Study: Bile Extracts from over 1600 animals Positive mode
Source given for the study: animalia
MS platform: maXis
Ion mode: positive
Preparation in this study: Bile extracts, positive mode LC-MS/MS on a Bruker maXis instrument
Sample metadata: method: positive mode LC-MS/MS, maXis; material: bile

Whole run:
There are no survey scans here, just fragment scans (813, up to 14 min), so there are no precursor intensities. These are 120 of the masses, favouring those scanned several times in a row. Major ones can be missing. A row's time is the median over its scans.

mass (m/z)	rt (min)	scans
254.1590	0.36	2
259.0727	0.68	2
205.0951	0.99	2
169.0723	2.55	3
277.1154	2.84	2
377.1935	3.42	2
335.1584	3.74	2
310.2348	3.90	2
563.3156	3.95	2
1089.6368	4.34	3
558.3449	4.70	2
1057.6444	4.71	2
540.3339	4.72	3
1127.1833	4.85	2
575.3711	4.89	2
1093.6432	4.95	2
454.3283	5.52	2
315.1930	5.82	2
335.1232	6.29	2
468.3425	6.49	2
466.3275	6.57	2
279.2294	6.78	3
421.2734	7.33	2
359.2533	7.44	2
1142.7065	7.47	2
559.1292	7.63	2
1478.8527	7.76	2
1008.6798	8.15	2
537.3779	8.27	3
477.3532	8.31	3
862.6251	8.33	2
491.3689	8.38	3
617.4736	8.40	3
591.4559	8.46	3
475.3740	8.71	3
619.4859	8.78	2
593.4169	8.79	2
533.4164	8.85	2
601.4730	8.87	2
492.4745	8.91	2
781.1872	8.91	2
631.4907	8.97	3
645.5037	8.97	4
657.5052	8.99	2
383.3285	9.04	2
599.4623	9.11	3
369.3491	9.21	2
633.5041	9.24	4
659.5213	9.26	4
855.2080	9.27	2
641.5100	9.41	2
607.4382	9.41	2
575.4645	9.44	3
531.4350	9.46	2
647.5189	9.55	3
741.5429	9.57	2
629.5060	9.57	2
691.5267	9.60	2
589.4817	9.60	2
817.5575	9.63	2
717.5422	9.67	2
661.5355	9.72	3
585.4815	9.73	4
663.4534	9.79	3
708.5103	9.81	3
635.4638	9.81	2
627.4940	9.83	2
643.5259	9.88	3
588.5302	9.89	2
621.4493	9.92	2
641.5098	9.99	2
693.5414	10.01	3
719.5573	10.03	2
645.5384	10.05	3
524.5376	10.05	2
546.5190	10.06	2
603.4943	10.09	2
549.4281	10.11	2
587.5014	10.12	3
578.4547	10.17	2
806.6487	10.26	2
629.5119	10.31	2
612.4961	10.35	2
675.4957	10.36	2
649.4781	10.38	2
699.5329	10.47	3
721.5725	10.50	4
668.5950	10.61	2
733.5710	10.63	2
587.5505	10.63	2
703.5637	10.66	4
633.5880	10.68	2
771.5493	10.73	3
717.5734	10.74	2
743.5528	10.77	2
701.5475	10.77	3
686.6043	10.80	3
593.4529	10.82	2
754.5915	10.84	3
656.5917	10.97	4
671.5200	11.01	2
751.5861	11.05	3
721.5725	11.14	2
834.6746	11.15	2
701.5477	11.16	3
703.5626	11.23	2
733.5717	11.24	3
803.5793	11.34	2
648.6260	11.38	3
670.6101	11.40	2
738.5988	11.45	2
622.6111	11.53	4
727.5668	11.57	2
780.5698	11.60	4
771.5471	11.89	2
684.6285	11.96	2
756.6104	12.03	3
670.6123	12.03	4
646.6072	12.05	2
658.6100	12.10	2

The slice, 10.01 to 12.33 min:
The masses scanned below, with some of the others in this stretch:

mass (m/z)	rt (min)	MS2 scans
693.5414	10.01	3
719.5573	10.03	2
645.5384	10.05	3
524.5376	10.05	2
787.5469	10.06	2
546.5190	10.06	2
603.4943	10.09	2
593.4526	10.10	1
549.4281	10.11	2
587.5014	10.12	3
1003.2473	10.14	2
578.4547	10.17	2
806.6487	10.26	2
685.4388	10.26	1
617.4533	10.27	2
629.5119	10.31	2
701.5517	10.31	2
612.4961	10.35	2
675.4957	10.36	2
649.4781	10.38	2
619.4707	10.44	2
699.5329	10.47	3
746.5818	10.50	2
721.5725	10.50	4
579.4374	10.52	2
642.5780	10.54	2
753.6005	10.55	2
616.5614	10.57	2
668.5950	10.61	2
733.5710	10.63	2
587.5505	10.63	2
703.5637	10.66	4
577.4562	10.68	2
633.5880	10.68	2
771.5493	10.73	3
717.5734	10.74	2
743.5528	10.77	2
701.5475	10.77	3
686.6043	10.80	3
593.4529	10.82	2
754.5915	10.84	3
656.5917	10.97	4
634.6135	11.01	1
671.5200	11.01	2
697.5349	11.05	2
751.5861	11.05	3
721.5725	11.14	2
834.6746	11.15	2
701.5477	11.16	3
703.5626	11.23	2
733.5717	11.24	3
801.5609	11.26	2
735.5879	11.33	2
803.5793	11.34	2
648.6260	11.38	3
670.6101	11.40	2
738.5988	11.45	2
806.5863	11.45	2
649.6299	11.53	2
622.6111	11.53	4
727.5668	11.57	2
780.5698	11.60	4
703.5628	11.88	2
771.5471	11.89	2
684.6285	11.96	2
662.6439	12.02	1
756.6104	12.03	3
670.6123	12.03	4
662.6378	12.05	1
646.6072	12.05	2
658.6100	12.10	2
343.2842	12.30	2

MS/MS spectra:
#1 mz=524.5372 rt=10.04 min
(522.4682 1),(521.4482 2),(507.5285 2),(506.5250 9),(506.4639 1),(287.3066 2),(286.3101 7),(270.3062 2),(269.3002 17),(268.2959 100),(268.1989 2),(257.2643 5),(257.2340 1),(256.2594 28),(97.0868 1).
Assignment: C34H70NO2+; most likely C34H69NO2 as [M+H]+. No structure assigned. Estimated probability 0.99.
Structure candidates for C34H69NO2 [M+H]+, most likely first: N-[(2S,3R)-3-hydroxyoctadecan-2-yl]hexadecanamide, CCCCCCCCCCCCCCCC(=O)NC(C)C(O)CCCCCCCCCCCCCCC, p=0.12 | something else, p=0.88
Peak assignments: 256.2594: C16H34NO+ | 268.2959: C18H38N+ | 286.3101: C18H40NO+ | 506.5250: C34H68NO+ (loss of H2O)

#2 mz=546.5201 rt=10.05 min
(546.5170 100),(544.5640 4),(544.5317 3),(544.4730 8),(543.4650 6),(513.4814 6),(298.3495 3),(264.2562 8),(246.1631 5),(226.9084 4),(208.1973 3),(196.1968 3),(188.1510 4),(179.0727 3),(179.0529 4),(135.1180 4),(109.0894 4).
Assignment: Comes out with scan 1, and together they fit one molecule, C34H69NO2, as [M+H]+ there and [M+Na]+ here. Without that clue: Tentative composition C36H68NO2+. A better scan would help confirm this.

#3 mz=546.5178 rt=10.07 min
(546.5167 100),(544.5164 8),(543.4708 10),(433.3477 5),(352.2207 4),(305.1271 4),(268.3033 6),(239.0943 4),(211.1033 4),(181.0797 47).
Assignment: Elutes with scan 1, and together they fit one molecule, C34H69NO2, as [M+H]+ there and [M+Na]+ here. So this ion is probably C34H69NNaO2+.

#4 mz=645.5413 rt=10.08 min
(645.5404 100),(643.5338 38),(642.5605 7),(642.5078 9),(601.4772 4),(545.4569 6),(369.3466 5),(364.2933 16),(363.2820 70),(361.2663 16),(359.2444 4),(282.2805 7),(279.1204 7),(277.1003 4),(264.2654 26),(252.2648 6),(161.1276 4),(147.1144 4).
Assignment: Tentative composition C41H73O5+. Estimated probability 0.56.
Peak assignments: 147.1144: C11H15+ | 279.1204: C15H19O5+ | 361.2663: C23H37O3+ | 363.2820: C23H39O3+ | 369.3466: C27H45+ | 601.4772: C38H65O5+ (loss of C3H8) | 645.5404: C41H73O5+ (precursor)

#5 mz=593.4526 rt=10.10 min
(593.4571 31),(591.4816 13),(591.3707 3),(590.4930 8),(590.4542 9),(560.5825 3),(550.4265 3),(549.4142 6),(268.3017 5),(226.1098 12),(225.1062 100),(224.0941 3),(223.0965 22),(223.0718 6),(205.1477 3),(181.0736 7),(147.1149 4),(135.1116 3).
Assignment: Tentative formulas, best first: C34H61N2O6+ 0.08.

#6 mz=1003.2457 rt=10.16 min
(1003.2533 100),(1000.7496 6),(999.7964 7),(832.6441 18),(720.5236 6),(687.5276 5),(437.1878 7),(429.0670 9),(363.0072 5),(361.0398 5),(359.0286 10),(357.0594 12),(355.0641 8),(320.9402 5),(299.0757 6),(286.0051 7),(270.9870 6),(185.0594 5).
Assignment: Likely siloxane background ion. A better scan would help confirm this. Estimated probability 0.93.

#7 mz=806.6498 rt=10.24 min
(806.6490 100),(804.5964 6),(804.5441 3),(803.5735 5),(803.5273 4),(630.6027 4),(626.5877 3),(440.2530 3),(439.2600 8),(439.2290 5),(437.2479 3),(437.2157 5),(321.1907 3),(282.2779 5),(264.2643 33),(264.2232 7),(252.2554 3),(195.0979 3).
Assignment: Tentatively the lipid HexCer 42:4;O2 (C48H87NO8, [M+H]+). Estimated probability 0.56.
Peak assignments: 195.0979: C11H15O3+ | 264.2643: C18H34N+ | 282.2779: C18H36NO+ | 437.2479: C24H37O7+ | 439.2290: C23H35O8+ | 806.6490: C48H88NO8+ (precursor)

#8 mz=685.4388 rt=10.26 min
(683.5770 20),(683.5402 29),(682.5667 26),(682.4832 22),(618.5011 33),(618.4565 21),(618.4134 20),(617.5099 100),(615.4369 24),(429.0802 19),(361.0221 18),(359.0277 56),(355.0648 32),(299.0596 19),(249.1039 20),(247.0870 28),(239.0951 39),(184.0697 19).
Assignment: Likely siloxane background ion. A better scan would help confirm this. Estimated probability 0.93.

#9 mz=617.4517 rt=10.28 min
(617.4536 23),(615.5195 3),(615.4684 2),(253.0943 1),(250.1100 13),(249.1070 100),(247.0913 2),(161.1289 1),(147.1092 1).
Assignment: Tentative formulas, best first: C36H61N2O6+ 0.08.

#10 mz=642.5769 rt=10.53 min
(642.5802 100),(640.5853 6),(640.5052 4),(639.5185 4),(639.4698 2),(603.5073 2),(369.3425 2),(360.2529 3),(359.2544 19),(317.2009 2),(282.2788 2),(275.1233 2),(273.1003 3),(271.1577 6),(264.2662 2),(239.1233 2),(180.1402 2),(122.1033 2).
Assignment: Tentative composition C42H76NO3+. A better scan would help confirm this.

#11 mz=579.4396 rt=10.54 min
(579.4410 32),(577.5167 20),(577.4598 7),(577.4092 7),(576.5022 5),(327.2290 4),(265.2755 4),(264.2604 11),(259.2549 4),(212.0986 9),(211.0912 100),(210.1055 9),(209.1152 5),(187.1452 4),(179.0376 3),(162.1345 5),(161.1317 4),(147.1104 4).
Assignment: C36H60NaO4+; most likely C36H60O4 as [M+Na]+. No structure assigned. Estimated probability 0.75. Class: Steroids and steroid derivatives. A better scan would help confirm this.
Structure candidates for C36H60O4 [M+Na]+, most likely first: CC(C)CCCC(C)C1CCC2C3CC=C4CC(OC(=O)CCCCCCCC(=O)O)CCC4(C)C3CCC12C, p=0.33 | COC(=O)CC(CC(C)C)C(=O)OC1CCC2(C)C(=CCC3C2CCC2(C)C(C(C)CCCC(C)C)CCC32)C1, p=0.05 | something else, p=0.62
Peak assignments: 209.1152: C12H17O3+ | 211.0912: C9H16NaO4+

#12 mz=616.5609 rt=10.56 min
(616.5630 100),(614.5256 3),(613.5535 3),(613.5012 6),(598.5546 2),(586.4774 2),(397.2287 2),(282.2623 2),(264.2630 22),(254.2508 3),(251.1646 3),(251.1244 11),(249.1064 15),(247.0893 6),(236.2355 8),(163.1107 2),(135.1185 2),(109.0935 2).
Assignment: Tentative composition C40H74NO3+. A better scan would help confirm this.

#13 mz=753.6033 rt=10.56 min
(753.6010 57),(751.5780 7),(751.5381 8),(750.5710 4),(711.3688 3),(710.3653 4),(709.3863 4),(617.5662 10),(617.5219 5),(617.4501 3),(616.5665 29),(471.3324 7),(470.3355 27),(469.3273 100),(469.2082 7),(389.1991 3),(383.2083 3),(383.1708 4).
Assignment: Tentative composition C48H81O6+. Estimated probability 0.54.
Peak assignments: 469.3273: C30H45O4+ | 617.5219: C43H69O2+ (loss of C5H12O4) | 753.6010: C48H81O6+ (precursor)

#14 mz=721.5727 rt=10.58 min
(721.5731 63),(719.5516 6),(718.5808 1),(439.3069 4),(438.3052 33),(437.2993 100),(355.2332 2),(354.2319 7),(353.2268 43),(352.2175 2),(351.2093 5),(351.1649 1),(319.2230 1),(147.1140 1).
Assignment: Tentative formulas, best first: C42H77N2O7+ 0.10.

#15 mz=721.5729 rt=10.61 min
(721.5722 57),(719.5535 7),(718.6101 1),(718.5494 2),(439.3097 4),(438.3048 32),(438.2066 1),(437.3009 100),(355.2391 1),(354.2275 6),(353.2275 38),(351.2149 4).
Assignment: Tentative formulas, best first: C40H82O8P+ 0.41.

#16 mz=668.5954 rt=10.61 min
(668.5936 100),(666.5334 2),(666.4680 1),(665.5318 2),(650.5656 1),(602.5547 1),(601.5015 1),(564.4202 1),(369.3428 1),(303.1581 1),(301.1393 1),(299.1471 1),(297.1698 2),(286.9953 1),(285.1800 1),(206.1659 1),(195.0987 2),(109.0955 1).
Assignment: Tentative composition C44H78NO3+. A better scan would help confirm this.

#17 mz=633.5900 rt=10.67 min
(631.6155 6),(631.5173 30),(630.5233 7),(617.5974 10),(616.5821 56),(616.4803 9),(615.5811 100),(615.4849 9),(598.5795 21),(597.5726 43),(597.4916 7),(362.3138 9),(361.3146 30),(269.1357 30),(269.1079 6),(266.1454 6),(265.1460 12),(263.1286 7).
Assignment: Tentative composition C40H77N2O3+. This ion alone may not settle the call. Estimated probability 0.64.
Peak assignments: 361.3146: C23H41N2O+ | 615.5811: C40H75N2O2+ (loss of H2O)

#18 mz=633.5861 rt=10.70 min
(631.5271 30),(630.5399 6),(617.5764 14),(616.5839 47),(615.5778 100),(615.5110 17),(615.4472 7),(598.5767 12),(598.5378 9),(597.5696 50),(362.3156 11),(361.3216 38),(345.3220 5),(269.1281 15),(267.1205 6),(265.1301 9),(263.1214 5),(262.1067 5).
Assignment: Tentative formulas, best first: C40H77N2O3+ 0.29.

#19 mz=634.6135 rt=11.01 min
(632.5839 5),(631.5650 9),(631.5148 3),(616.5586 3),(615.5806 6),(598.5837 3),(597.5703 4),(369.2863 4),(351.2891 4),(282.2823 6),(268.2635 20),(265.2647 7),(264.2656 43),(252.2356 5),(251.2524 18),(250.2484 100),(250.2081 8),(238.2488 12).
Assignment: C41H80NO3+; most likely C41H79NO3 as [M+H]+. No structure assigned. Estimated probability 0.76.
Peak assignments: 238.2488: C16H32N+ | 250.2484: C17H32N+ | 264.2656: C18H34N+ | 268.2635: C17H34NO+

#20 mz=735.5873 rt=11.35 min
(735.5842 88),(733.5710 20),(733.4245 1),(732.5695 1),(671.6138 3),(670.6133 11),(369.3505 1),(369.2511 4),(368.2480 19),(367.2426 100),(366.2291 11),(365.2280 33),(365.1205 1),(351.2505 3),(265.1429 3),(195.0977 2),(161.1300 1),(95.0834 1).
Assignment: C46H80NaO5+; most likely C46H80O5 as [M+Na]+. No structure assigned. Estimated probability 0.70.
Structure candidates for C46H80O5 [M+Na]+, most likely first: CC(C)CCCC(C)C1CCC2C3CC=C4CC(OC(=O)CCCCCCCC(=O)OCCCCCCCCCCO)CCC4(C)C3CCC12C (in silico), p=0.06 | CC(C)CCCC(C)C1CCC2C3CC=C4CC(OC(=O)CCCCCCCCC(=O)OCCCCCCCCCO)CCC4(C)C3CCC12C (in silico), p=0.04 | COC(=O)CCCCCCCC(O)CCCCCCCCC(=O)OC1CCC2(C)C(=CCC3C2CCC2(C)C(C(C)CCCC(C)C)CCC32)C1 (in silico), p=0.03 | something else, p=0.87

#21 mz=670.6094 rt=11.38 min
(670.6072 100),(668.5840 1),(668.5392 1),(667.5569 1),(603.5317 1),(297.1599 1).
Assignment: Tentative composition C44H80NO3+. A better scan would help confirm this.

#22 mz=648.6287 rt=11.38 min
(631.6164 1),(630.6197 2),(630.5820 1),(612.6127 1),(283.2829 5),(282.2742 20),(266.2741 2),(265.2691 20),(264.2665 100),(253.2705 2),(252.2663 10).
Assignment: Cer 18:1;O2/24:1, C42H81NO3, [M+H]+; ceramide by its class-specific fragments.
Peak assignments: 252.2663: C17H34N+ | 264.2665: C18H34N+ | 282.2742: C18H36NO+

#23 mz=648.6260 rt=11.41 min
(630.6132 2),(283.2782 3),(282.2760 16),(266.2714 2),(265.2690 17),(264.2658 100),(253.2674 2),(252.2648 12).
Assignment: Lipid: Cer 18:1;O2/24:1 (C42H81NO3, [M+H]+).
Peak assignments: 252.2648: C17H34N+ | 264.2658: C18H34N+ | 282.2760: C18H36NO+

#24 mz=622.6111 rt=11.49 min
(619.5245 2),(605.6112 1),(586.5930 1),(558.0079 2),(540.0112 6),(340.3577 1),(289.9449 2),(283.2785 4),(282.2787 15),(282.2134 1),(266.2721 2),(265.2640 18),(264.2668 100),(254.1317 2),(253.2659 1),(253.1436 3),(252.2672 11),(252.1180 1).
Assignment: Level 3: Cer 18:1;O2/22:0 | C40H79NO3 | [M+H]+.
Peak assignments: 252.2672: C17H34N+ | 264.2668: C18H34N+ | 282.2787: C18H36NO+

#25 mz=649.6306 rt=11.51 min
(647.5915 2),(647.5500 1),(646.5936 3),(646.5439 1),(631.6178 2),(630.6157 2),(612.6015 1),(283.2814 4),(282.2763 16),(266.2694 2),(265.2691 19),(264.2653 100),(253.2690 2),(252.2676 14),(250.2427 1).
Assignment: Tentatively the lipid Cer 42:2;O2 (C42H81NO3, [M+H]+). What was isolated is the M+1 isotope of that ion. Estimated probability 0.55.

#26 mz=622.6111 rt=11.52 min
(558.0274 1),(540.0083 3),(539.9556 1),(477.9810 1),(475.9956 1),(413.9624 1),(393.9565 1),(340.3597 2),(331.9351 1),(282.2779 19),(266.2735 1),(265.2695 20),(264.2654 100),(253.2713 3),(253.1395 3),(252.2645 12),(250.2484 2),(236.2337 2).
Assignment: Level 3: Cer 18:1;O2/22:0 | C40H79NO3 | [M+H]+.
Peak assignments: 252.2645: C17H34N+ | 264.2654: C18H34N+ | 282.2779: C18H36NO+

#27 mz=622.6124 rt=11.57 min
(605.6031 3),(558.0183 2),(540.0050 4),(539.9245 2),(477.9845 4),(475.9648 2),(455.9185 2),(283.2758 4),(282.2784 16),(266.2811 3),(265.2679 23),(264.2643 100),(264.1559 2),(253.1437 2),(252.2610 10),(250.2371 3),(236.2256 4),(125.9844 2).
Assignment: Cer 18:1;O2/22:0, C40H79NO3, [M+H]+; ceramide by its class-specific fragments.
Peak assignments: 264.2643: C18H34N+ | 282.2784: C18H36NO+

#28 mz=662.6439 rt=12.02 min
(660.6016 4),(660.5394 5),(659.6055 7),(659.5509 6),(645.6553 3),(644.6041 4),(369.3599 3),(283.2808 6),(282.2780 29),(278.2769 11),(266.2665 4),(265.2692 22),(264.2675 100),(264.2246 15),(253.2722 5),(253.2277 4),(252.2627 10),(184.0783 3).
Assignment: [M+H]+ of Cer 18:1;O2/25:1, C43H83NO3 (rule-based lipid annotation).
Peak assignments: 264.2675: C18H34N+ | 282.2780: C18H36NO+

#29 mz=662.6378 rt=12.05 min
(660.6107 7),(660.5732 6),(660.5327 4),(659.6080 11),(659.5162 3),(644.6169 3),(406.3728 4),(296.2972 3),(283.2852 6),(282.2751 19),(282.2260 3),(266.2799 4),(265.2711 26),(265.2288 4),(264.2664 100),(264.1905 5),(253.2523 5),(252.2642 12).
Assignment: Probably Cer 43:2;O2, C43H83NO3, as [M+H]+. Estimated probability 0.76.
Peak assignments: 252.2642: C17H34N+ | 253.2523: C17H33O+ | 264.1905: C16H26NO2+ | 264.2664: C18H34N+ | 266.2799: C18H36N+ | 282.2751: C18H36NO+

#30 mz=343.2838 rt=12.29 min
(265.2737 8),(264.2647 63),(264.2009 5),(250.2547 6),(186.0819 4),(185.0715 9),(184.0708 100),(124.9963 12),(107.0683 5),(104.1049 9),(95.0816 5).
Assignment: Small ions: 107.0683 C4H11O3+, 104.1049 C5H14NO+.

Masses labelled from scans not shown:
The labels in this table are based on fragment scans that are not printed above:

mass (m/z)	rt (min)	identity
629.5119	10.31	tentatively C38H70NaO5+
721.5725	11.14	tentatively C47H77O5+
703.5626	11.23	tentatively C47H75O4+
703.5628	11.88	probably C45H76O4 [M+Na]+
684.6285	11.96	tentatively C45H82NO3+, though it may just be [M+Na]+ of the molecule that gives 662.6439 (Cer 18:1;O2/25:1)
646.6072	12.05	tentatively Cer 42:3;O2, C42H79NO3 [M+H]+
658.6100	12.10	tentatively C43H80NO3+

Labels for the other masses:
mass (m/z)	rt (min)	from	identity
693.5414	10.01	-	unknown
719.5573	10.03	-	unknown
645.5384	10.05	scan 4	tentatively C41H73O5+
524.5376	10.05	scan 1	probably C34H69NO2 [M+H]+
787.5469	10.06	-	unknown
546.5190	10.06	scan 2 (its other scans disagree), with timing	tentatively C36H68NO2+, though it may just be [M+Na]+ of the molecule that gives 524.5376 (C34H69NO2)
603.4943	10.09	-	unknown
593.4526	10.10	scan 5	unknown
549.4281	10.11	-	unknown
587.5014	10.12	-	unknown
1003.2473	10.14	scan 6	probably a siloxane background ion
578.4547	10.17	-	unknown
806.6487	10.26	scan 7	tentatively HexCer 42:4;O2, C48H87NO8 [M+H]+
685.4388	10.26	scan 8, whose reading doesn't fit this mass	unknown
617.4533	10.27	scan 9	unknown
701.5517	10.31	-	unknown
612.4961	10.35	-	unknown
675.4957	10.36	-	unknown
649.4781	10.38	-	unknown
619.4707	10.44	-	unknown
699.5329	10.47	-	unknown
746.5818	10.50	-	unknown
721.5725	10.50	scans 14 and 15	unknown
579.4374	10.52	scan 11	probably C36H60O4 [M+Na]+
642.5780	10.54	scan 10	tentatively C42H76NO3+
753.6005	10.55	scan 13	tentatively C48H81O6+
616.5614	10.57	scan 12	tentatively C40H74NO3+
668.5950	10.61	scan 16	tentatively C44H78NO3+
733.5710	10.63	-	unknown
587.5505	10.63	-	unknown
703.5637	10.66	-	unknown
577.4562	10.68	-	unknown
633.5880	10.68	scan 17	tentatively C40H77N2O3+
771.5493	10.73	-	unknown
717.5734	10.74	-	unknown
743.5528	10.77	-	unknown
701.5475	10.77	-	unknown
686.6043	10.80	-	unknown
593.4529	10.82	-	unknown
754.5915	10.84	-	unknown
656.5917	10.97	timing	probably [M+Na]+ of the molecule that gives 634.6135 (C41H79NO3)
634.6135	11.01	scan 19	probably C41H79NO3 [M+H]+
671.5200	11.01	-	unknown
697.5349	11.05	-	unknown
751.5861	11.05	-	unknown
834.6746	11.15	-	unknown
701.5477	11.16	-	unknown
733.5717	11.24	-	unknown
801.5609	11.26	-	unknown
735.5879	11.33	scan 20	probably C46H80O5 [M+Na]+
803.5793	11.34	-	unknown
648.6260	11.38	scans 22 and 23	Cer 18:1;O2/24:1, C42H81NO3 [M+H]+
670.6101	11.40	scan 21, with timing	tentatively C44H80NO3+, though it may just be [M+Na]+ of the molecule that gives 648.6260 (Cer 18:1;O2/24:1)
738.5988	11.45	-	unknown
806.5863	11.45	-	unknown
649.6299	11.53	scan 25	perhaps an isotope peak of C42H82NO3+
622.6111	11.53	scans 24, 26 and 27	Cer 18:1;O2/22:0, C40H79NO3 [M+H]+
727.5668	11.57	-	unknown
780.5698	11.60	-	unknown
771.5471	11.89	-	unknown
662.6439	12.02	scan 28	Cer 18:1;O2/25:1, C43H83NO3 [M+H]+
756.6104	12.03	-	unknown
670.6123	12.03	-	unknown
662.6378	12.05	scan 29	likely Cer 43:2;O2, C43H83NO3 [M+H]+
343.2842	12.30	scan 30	unknown

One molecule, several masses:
- At 11.01 min, 2 masses probably come from one molecule, C41H79NO3: 634.6135 [M+H]+ and 656.5917 [M+Na]+.